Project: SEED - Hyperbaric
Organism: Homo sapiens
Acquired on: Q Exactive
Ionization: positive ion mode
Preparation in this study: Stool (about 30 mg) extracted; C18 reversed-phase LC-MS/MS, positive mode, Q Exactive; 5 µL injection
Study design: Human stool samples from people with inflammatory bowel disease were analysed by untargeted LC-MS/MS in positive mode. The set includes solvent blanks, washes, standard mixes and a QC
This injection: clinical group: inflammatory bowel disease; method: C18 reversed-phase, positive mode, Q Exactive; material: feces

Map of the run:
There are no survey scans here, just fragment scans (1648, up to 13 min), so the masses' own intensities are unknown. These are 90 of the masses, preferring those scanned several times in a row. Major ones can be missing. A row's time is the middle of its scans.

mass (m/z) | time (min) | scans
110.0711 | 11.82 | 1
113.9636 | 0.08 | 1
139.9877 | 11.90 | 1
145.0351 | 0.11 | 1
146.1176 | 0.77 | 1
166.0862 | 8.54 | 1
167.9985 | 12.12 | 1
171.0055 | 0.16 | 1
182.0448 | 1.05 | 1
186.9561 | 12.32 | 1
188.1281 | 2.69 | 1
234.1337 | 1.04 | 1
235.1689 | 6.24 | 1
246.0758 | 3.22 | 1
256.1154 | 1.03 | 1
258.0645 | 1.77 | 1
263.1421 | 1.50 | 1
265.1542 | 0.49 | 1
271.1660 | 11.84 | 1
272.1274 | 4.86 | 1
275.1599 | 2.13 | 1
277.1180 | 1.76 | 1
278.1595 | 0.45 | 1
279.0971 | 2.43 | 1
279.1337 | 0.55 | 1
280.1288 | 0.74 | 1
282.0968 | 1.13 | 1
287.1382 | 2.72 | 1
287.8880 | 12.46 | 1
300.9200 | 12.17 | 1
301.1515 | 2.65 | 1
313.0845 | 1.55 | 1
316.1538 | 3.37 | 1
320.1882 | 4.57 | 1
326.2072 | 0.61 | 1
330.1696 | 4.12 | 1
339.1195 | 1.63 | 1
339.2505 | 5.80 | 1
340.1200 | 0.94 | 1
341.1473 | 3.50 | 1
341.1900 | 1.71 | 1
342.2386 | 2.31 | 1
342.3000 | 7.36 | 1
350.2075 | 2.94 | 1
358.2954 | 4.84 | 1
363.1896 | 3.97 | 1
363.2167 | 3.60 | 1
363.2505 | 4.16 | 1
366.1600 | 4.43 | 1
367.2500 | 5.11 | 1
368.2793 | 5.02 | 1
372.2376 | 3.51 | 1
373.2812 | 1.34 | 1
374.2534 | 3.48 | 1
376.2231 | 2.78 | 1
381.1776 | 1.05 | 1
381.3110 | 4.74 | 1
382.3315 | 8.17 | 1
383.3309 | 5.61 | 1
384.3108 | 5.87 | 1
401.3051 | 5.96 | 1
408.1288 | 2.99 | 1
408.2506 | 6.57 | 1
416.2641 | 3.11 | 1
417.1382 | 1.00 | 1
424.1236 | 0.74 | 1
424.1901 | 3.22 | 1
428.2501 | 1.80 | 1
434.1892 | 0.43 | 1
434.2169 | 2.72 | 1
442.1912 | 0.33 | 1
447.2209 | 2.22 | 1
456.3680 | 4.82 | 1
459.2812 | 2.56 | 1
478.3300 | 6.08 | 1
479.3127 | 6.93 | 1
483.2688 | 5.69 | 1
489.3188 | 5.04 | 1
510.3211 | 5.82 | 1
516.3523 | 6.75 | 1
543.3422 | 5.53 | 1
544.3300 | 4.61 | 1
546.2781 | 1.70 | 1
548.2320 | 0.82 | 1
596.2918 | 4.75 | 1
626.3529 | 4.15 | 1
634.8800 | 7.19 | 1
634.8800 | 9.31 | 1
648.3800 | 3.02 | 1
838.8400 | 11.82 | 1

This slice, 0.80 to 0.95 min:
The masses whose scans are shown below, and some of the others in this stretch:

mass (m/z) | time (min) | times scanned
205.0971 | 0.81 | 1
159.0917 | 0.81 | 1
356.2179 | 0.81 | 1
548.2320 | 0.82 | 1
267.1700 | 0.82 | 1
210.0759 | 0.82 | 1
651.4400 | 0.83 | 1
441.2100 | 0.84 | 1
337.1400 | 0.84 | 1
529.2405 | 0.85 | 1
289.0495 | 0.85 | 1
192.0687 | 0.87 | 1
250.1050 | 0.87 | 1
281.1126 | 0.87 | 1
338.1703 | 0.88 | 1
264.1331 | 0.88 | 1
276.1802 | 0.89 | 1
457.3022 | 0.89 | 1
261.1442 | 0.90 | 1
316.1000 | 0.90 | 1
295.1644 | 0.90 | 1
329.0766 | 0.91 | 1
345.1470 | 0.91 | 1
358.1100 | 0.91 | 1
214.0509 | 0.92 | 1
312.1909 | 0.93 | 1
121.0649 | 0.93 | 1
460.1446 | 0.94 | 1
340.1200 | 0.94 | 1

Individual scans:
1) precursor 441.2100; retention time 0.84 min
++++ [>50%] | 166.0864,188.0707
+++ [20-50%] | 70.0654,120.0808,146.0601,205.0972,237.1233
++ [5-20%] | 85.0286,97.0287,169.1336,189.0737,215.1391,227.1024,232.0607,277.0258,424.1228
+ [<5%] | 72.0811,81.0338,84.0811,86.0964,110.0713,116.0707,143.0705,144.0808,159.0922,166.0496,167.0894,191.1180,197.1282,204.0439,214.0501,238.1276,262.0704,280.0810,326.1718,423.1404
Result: Low-mass fragments fit 169.1336 C9H17N2O+, 120.0808 C8H10N+, 97.0287 C5H5O2+, 85.0286 C4H5O2+, 70.0654 C4H8N+. Possible markers: 120.0808 (phenylalanine immonium), 70.0654 (proline immonium). No confident formula. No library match.

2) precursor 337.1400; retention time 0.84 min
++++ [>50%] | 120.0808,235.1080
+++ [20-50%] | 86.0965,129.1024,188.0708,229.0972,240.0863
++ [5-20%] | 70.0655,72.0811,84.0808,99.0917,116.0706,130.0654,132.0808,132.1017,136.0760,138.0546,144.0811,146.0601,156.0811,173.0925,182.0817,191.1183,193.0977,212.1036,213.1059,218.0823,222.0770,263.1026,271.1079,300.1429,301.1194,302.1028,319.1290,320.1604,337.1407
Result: Tentative composition C16H21N2O6+.
Annotated peaks:
m/z 337.1407 C16H21N2O6+ (precursor)
m/z 319.1290 C16H19N2O5+ (H2O lost)
m/z 302.1028 C16H16NO5+ (H2O + NH3 lost)
m/z 301.1194 C16H17N2O4+ (2 H2O lost)
m/z 271.1079 C15H15N2O3+
m/z 263.1026 C13H15N2O4+ (C3H6O2 lost)
m/z 240.0863 C11H14NO5+ (C5H7NO lost)
m/z 235.1080 C12H15N2O3+ (C4H6O3 lost)
m/z 229.0972 C13H13N2O2+ (C3H8O4 lost)
m/z 222.0770 C11H12NO4+ (C5H9NO2 lost)
m/z 212.1036 C11H16O4+•
m/z 193.0977 C10H13N2O2+ (C6H8O4 lost)
m/z 191.1183 C11H15N2O+ (C5H6O5 lost)
m/z 188.0708 C11H10NO2+ (C5H11NO4 lost)
m/z 182.0817 C9H12NO3+ (C7H9NO3 lost)
m/z 173.0925 C7H13N2O3+ (C9H8O3 lost)
m/z 156.0811 C11H10N+ (C5H11NO6 lost)
m/z 146.0601 C9H8NO+ (C7H13NO5 lost)
m/z 144.0811 C10H10N+ (C6H11NO6 lost)
m/z 138.0546 C7H8NO2+ (C9H13NO4 lost)
m/z 136.0760 C8H10NO+
m/z 132.1017 C6H14NO2+
m/z 132.0808 C9H10N+
m/z 130.0654 C9H8N+
m/z 129.1024 C6H13N2O+
m/z 120.0808 C8H10N+
m/z 116.0706 C5H10NO2+
m/z 99.0917 C5H11N2+
m/z 86.0965 C5H12N+
m/z 84.0808 C5H10N+
m/z 72.0811 C4H10N+
m/z 70.0655 C4H8N+

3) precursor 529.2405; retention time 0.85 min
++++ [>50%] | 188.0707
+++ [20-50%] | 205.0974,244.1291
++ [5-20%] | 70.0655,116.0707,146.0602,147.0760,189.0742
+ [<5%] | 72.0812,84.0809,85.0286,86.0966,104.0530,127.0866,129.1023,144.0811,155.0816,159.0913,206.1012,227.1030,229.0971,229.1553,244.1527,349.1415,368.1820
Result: Low-mass fragments fit 147.0760 C5H11N2O3+, 116.0707 C5H10NO2+, 70.0655 C4H8N+. No confident formula. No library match.

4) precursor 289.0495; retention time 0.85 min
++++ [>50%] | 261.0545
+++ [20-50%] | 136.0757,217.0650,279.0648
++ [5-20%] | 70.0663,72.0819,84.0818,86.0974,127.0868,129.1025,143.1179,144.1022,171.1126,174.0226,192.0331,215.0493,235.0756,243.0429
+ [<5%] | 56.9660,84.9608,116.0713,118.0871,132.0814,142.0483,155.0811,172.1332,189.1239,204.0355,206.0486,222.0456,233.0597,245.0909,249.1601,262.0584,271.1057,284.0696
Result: Precursor loses CO to 261.0545. Low-mass fragments fit 136.0757 C8H10NO+, 127.0868 C6H11N2O+. Possible markers: 136.0757 (tyrosine immonium). No confident formula. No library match.

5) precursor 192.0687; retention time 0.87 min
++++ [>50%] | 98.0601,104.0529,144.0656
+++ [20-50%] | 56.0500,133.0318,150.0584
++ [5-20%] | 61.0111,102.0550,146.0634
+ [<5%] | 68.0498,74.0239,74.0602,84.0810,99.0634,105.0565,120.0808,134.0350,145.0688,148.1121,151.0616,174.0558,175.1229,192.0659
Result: [M+H]+, C7H13NO3S, CSCCC(N=C(C)O)C(=O)O, N-acetyl-dl-methionine [level 2] Ambiguous: CCCC(=O)NC(CS)C(=O)O fits too.
Annotated peaks:
m/z 150.0584 C5H12NO2S+ (C2H2O lost)
m/z 146.0634 C6H12NOS+ (CH2O2 lost)
m/z 144.0656 C6H10NO3+ (CH4S lost)
m/z 133.0318 C5H9O2S+ (C2H5NO lost)
m/z 104.0529 C4H10NS+ (C3H4O3 lost)
m/z 102.0550 C4H8NO2+ (C3H6OS lost)
m/z 98.0601 C5H8NO+ (C2H6O2S lost)
m/z 74.0239 C2H4NO2+ (C5H10OS lost)
m/z 61.0111 C2H5S+ (C5H9NO3 lost)
m/z 56.0500 C3H6N+ (C4H8O3S lost)

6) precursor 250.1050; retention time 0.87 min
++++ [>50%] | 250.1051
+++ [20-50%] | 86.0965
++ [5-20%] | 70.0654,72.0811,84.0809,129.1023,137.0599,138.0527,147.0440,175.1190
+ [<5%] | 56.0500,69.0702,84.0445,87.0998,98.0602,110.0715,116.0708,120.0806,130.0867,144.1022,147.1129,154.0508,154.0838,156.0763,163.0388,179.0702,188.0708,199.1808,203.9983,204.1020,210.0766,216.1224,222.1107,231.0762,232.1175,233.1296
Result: Tentative composition C11H17NNaO4+.
Annotated peaks:
m/z 250.1051 C11H17NNaO4+ (precursor)
m/z 222.1107 C10H17NNaO3+ (CO lost)
m/z 179.0702 C10H11O3+
m/z 163.0388 C9H7O3+
m/z 154.0838 C6H13NNaO2+ (C5H4O2 lost)
m/z 147.0440 C9H7O2+
m/z 138.0527 C5H9NNaO2+ (C6H8O2 lost)
m/z 137.0599 C8H9O2+ (C3H8NNaO2 lost)
m/z 120.0806 C8H10N+ (C3H7NaO4 lost)
m/z 86.0965 C5H12N+ (C6H5NaO4 lost)
m/z 84.0809 C5H10N+ (C6H7NaO4 lost)
m/z 84.0445 C4H6NO+ (C7H11NaO3 lost)
m/z 72.0811 C4H10N+ (C7H7NaO4 lost)
m/z 70.0654 C4H8N+ (C7H9NaO4 lost)
m/z 69.0702 C5H9+ (C6H8NNaO4 lost)

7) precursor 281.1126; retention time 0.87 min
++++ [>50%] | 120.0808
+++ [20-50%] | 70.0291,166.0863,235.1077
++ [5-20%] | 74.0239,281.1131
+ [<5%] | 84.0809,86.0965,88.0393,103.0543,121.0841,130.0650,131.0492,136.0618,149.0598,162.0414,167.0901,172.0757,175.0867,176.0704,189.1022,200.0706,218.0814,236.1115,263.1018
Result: Tentatively beta-aspartyl-phenylalanine, NC(CC(=O)NC(Cc1ccccc1)C(=O)O)C(=O)O (C13H16N2O5, [M+H]+).
Ranked candidates for C13H16N2O5 [M+H]+:
beta-aspartyl-phenylalanine, NC(CC(=O)NC(Cc1ccccc1)C(=O)O)C(=O)O, p=0.62
Asp-Phe, NC(CC(=O)O)C(=O)NC(Cc1ccccc1)C(=O)O, p=0.05
none of these, p=0.33
Annotated peaks:
m/z 281.1131 C13H17N2O5+ (precursor)
m/z 235.1077 C12H15N2O3+ (CH2O2 lost)
m/z 189.1022 C11H13N2O+ (C2H4O4 lost)
m/z 166.0863 C9H12NO2+ (C4H5NO3 lost)
m/z 120.0808 C8H10N+ (C5H7NO5 lost)
m/z 88.0393 C3H6NO2+ (C10H11NO3 lost)
m/z 74.0239 C2H4NO2+
m/z 70.0291 C3H4NO+

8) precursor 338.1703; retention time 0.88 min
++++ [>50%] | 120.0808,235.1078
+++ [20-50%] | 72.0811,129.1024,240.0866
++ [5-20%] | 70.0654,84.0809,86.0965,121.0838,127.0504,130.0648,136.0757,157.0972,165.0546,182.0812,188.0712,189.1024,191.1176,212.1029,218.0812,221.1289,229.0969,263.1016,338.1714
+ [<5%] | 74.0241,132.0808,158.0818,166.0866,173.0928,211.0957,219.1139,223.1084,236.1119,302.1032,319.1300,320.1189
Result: Ion C16H24N3O5+, likely [M+H]+ of C16H23N3O5; structure open.
Ranked candidates for C16H23N3O5 [M+H]+:
Gly-Val-Tyr, CC(C)C(NC(=O)CN)C(=O)NC(Cc1ccc(O)cc1)C(=O)O, p=0.19
Phe-Ala-Thr, CC(NC(=O)C(N)Cc1ccccc1)C(=O)NC(C(=O)O)C(C)O, p=0.10
Phe-Thr-Ala, CC(NC(=O)C(NC(=O)C(N)Cc1ccccc1)C(C)O)C(=O)O, p=0.07
Ala-Phe-Thr, CC(N)C(=O)NC(Cc1ccccc1)C(=O)NC(C(=O)O)C(C)O, p=0.07
Ala-Thr-Phe, CC(N)C(=O)NC(C(=O)NC(Cc1ccccc1)C(=O)O)C(C)O, p=0.04
none of these, p=0.53
Annotated peaks:
m/z 338.1714 C16H24N3O5+ (precursor)
m/z 263.1016 C13H15N2O4+ (C3H9NO lost)
m/z 240.0866 C11H14NO5+ (C5H10N2 lost)
m/z 235.1078 C12H15N2O3+ (C4H9NO2 lost)
m/z 229.0969 C13H13N2O2+
m/z 223.1084 C11H15N2O3+ (C5H9NO2 lost)
m/z 221.1289 C12H17N2O2+ (C4H7NO3 lost)
m/z 218.0812 C12H12NO3+ (C4H12N2O2 lost)
m/z 212.1029 C9H14N3O3+ (C7H10O2 lost)
m/z 191.1176 C11H15N2O+ (C5H9NO4 lost)
m/z 189.1024 C11H13N2O+ (C5H11NO4 lost)
m/z 188.0712 C11H10NO2+ (C5H14N2O3 lost)
m/z 182.0812 C9H12NO3+ (C7H12N2O2 lost)
m/z 173.0928 C7H13N2O3+ (C9H11NO2 lost)
m/z 166.0866 C9H12NO2+ (C7H12N2O3 lost)
m/z 165.0546 C9H9O3+ (C7H15N3O2 lost)
m/z 157.0972 C7H13N2O2+ (C9H11NO3 lost)
m/z 136.0757 C8H10NO+
m/z 130.0648 C9H8N+
m/z 129.1024 C6H13N2O+
m/z 127.0504 C5H7N2O2+
m/z 120.0808 C8H10N+
m/z 86.0965 C5H12N+
m/z 84.0809 C5H10N+
m/z 72.0811 C4H10N+
m/z 70.0654 C4H8N+

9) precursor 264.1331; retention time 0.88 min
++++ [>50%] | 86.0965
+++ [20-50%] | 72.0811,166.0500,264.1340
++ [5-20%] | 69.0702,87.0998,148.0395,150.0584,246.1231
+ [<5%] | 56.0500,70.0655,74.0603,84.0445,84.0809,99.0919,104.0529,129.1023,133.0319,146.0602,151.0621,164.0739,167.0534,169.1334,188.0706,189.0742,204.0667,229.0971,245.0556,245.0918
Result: Precursor loses H2O to 246.1231. Candidate ion formulas, none certain: C13H18N3O3+, score 0.64. If right, neutral C13H17N3O3, [M+H]+. If C13H18N3O3+: fragment formulas: 246.1231 C13H16N3O2+, 188.0706 C11H10NO2+, 166.0500 C8H8NO3+, 148.0395 C8H6NO2+, 86.0965 C5H12N+, 72.0811 C4H10N+, 69.0702 C5H9+. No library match.

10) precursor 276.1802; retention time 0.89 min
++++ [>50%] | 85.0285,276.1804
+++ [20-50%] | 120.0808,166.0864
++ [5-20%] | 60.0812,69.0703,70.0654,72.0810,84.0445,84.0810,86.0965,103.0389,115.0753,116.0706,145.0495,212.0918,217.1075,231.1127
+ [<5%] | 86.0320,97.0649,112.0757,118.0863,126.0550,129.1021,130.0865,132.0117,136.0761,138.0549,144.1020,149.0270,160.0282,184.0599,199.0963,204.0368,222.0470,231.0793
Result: Tentatively the lipid CAR 6:0;O (C13H25NO5, [M+H]+).
Annotated peaks:
m/z 276.1804 C13H26NO5+ (precursor)
m/z 217.1075 C10H17O5+ (C3H9N lost)
m/z 145.0495 C6H9O4+ (C7H17NO lost)
m/z 144.1020 C7H14NO2+ (C6H12O3 lost)
m/z 120.0808 C8H10N+
m/z 118.0863 C5H12NO2+ (C8H14O3 lost)
m/z 116.0706 C5H10NO2+ (C8H16O3 lost)
m/z 115.0753 C6H11O2+ (C7H15NO3 lost)
m/z 103.0389 C4H7O3+ (C9H19NO2 lost)
m/z 86.0965 C5H12N+ (C8H14O5 lost)
m/z 85.0285 C4H5O2+ (C9H21NO3 lost)
m/z 84.0810 C5H10N+ (C8H16O5 lost)
m/z 84.0445 C4H6NO+ (C9H20O4 lost)
m/z 72.0810 C4H10N+
m/z 70.0654 C4H8N+
m/z 69.0703 C5H9+
m/z 60.0812 C3H10N+

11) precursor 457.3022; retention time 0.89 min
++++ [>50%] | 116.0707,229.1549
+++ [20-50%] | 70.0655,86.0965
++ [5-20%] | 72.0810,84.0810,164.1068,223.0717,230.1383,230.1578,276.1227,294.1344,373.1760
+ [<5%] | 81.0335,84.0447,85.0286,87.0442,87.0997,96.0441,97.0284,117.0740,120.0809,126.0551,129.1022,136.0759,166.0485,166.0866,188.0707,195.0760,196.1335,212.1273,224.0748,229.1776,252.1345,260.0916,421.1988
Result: The ion is C22H41N4O6+. Likely class: Carboxylic acids and derivatives.
Annotated peaks:
m/z 230.1383 C11H20NO4+
m/z 229.1549 C11H21N2O3+
m/z 223.0717 C10H11N2O4+
m/z 164.1068 C10H14NO+
m/z 116.0707 C5H10NO2+
m/z 86.0965 C5H12N+
m/z 84.0810 C5H10N+
m/z 72.0810 C4H10N+
m/z 70.0655 C4H8N+

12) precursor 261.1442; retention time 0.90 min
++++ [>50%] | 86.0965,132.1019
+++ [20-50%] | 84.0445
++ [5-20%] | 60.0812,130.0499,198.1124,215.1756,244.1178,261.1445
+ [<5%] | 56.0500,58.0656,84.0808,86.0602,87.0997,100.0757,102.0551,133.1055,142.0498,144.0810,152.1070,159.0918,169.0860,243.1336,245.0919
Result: [M+H]+ of gamma-Glutamylleucine (C11H20N2O5); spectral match. NC(CCC(O)=NC(CC(C)C)C(=O)O)C(=O)O No standard was run, so an isomer is possible.
Annotated peaks:
m/z 261.1445 C11H21N2O5+ (precursor)
m/z 244.1178 C11H18NO5+ (NH3 lost)
m/z 243.1336 C11H19N2O4+ (H2O lost)
m/z 198.1124 C10H16NO3+ (CH5NO2 lost)
m/z 169.0860 C9H13O3+ (C2H8N2O2 lost)
m/z 152.1070 C9H14NO+ (C2H7NO4 lost)
m/z 142.0498 C6H8NO3+ (C5H13NO2 lost)
m/z 132.1019 C6H14NO2+ (C5H7NO3 lost)
m/z 130.0499 C5H8NO3+ (C6H13NO2 lost)
m/z 102.0551 C4H8NO2+ (C7H13NO3 lost)
m/z 86.0965 C5H12N+ (C6H9NO5 lost)
m/z 86.0602 C4H8NO+ (C7H13NO4 lost)
m/z 84.0445 C4H6NO+ (C7H15NO4 lost)
m/z 56.0500 C3H6N+

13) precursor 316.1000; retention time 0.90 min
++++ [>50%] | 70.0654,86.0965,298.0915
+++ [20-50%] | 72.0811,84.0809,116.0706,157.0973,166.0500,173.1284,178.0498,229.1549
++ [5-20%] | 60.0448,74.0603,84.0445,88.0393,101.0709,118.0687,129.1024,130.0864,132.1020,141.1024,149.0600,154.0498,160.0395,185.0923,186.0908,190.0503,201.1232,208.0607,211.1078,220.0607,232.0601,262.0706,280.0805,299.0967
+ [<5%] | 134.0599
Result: Low-mass fragments fit 157.0973 C7H13N2O2+, 154.0498 C7H8NO3+, 141.1024 C7H13N2O+, 132.1020 C6H14NO2+, 130.0864 C6H12NO2+, 129.1024 C6H13N2O+, 116.0706 C5H10NO2+, 101.0709 C4H9N2O+, 88.0393 C3H6NO2+, 86.0965 C5H12N+, 84.0809 C5H10N+, 84.0445 C4H6NO+, 74.0603 C3H8NO+, 72.0811 C4H10N+, 70.0654 C4H8N+, 60.0448 C2H6NO+. Possible markers: 86.0965 (leucine or isoleucine immonium), 84.0809 (lysine or pipecolate immonium), 70.0654 (proline immonium). No confident formula. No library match.

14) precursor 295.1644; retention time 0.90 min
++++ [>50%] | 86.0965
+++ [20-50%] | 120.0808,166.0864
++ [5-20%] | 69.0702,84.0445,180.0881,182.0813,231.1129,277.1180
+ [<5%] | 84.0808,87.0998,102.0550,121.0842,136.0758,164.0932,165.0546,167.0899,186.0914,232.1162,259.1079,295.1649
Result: [M+H]+ of C15H22N2O4; a weak lead is H-Leu-Tyr-OH, CC(C)CC(N)C(=O)NC(Cc1ccc(O)cc1)C(=O)O or something close to it.
Annotated peaks:
m/z 295.1649 C15H23N2O4+ (precursor)
m/z 231.1129 C13H15N2O2+
m/z 182.0813 C9H12NO3+ (C6H11NO lost)
m/z 166.0864 C9H12NO2+ (C6H11NO2 lost)
m/z 136.0758 C8H10NO+ (C7H13NO3 lost)
m/z 120.0808 C8H10N+ (C7H13NO4 lost)
m/z 86.0965 C5H12N+
m/z 84.0445 C4H6NO+
m/z 69.0702 C5H9+

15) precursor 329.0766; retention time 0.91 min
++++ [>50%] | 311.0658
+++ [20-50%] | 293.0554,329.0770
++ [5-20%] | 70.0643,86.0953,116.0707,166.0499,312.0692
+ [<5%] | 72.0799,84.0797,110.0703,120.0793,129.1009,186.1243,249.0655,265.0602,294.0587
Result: Ion C16H13N2O6+, likely [M+H]+ of C16H12N2O6; structure open.
Ranked candidates for C16H12N2O6 [M+H]+:
Actinocin, Cc1c2oc3c(C)ccc(C(=O)O)c3nc-2c(C(=O)O)c(N)c1=O, p=0.21
O=C(O)c1cc(N=CC=Nc2ccc(O)c(C(=O)O)c2)ccc1O, p=0.11
O=C(O)c1cccc(N=CC=Nc2cccc(C(=O)O)c2O)c1O, p=0.07
O=C(O)c1cc(C=NN=Cc2ccc(O)c(C(=O)O)c2)ccc1O, p=0.06
none of these, p=0.55
Annotated peaks:
m/z 329.0770 C16H13N2O6+ (precursor)
m/z 311.0658 C16H11N2O5+ (H2O lost)
m/z 293.0554 C16H9N2O4+ (2 H2O lost)
m/z 166.0499 C8H8NO3+ (C8H5NO3 lost)

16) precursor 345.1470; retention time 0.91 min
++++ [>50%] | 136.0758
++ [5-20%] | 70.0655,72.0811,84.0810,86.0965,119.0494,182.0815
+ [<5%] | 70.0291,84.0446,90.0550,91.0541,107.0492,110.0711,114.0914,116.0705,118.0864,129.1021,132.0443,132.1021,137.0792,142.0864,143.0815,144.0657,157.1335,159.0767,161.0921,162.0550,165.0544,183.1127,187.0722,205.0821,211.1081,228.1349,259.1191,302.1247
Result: Ion C15H25N2O5S+, likely [M+H]+ of C15H24N2O5S; structure open. A better scan would help confirm this.
Annotated peaks:
m/z 205.0821 C7H13N2O5+ (C8H12S lost)
m/z 182.0815 C9H12NO3+ (C6H13NO2S lost)
m/z 136.0758 C8H10NO+
m/z 119.0494 C8H7O+
m/z 114.0914 C6H12NO+
m/z 86.0965 C5H12N+
m/z 84.0810 C5H10N+
m/z 72.0811 C4H10N+
m/z 70.0655 C4H8N+

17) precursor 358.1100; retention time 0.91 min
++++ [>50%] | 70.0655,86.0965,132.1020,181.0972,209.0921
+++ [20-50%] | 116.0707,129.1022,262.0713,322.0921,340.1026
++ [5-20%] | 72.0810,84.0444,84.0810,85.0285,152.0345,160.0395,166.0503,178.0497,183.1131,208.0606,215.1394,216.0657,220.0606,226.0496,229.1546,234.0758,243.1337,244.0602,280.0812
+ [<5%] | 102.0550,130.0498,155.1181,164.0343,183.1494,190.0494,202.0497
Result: Low-mass fragments fit 132.1020 C6H14NO2+, 129.1022 C6H13N2O+, 116.0707 C5H10NO2+, 86.0965 C5H12N+, 85.0285 C4H5O2+, 84.0810 C5H10N+, 84.0444 C4H6NO+, 72.0810 C4H10N+, 70.0655 C4H8N+. Possible markers: 86.0965 (leucine or isoleucine immonium), 84.0810 (lysine or pipecolate immonium), 70.0655 (proline immonium). No confident formula. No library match.

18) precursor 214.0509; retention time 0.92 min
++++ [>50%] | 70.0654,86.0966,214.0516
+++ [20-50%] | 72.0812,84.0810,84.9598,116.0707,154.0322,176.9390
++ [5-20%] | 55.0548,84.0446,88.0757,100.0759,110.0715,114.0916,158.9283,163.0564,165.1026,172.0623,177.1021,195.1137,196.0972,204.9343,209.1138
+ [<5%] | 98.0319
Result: Comes out with scan 5, and the two masses fit one molecule, C7H13NO3S, as [M+H]+ there and [M+Na]+ here. Likely N-acetyl-dl-methionine, CSCCC(NC(C)=O)C(=O)O (C7H13NO3S, [M+Na]+). Likely class: Carboxylic acids and derivatives. This ion alone may not settle the call.
Annotated peaks:
m/z 214.0516 C7H13NNaO3S+ (precursor)
m/z 154.0322 C7H8NOS+
m/z 116.0707 C5H10NO2+ (C2H3NaOS lost)
m/z 114.0916 C6H12NO+ (CHNaO2S lost)
m/z 100.0759 C5H10NO+ (C2H3NaO2S lost)
m/z 88.0757 C4H10NO+ (C3H3NaO2S lost)
m/z 86.0966 C5H12N+ (C2HNaO3S lost)
m/z 84.0810 C5H10N+ (C2H3NaO3S lost)
m/z 84.0446 C4H6NO+ (C3H7NaO2S lost)
m/z 72.0812 C4H10N+ (C3H3NaO3S lost)
m/z 70.0654 C4H8N+ (C3H5NaO3S lost)
m/z 55.0548 C4H7+ (C3H6NNaO3S lost)

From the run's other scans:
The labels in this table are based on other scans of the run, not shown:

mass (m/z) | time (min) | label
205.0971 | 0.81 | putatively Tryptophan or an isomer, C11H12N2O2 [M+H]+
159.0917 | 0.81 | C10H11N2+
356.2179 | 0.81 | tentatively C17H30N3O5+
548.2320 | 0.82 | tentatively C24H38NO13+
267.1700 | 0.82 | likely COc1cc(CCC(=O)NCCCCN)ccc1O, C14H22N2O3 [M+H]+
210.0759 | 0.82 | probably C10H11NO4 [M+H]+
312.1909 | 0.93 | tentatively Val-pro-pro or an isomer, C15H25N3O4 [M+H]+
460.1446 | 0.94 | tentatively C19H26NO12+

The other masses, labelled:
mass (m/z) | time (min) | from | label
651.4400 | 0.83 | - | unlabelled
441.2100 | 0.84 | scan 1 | unlabelled
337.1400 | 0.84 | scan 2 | tentatively C16H21N2O6+
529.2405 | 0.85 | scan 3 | unlabelled
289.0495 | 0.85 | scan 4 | unlabelled
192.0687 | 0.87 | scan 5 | putatively N-acetyl-dl-methionine or an isomer, C7H13NO3S [M+H]+
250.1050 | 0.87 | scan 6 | tentatively C11H17NNaO4+
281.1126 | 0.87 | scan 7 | tentatively beta-aspartyl-phenylalanine, C13H16N2O5 [M+H]+
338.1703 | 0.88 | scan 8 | probably C16H23N3O5 [M+H]+
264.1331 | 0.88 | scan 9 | unlabelled
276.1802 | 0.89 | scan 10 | tentatively CAR 6:0;O, C13H25NO5 [M+H]+
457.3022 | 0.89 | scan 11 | C22H41N4O6+
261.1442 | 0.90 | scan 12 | putatively gamma-Glutamylleucine or an isomer, C11H20N2O5 [M+H]+
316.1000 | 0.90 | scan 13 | unlabelled
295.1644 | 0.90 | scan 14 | tentatively H-Leu-Tyr-OH or an isomer, C15H22N2O4 [M+H]+
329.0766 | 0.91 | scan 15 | probably C16H12N2O6 [M+H]+
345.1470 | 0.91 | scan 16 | probably C15H24N2O5S [M+H]+
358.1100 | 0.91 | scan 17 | unlabelled
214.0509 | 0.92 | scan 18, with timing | probably [M+Na]+ of the molecule that gives 192.0687 (putatively N-acetyl-dl-methionine or an isomer)
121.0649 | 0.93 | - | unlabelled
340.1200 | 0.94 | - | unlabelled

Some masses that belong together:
- At 0.87 min, 2 masses probably come from one molecule, putatively N-acetyl-dl-methionine or an isomer (C7H13NO3S): 192.0687 [M+H]+ and 214.0509 [M+Na]+.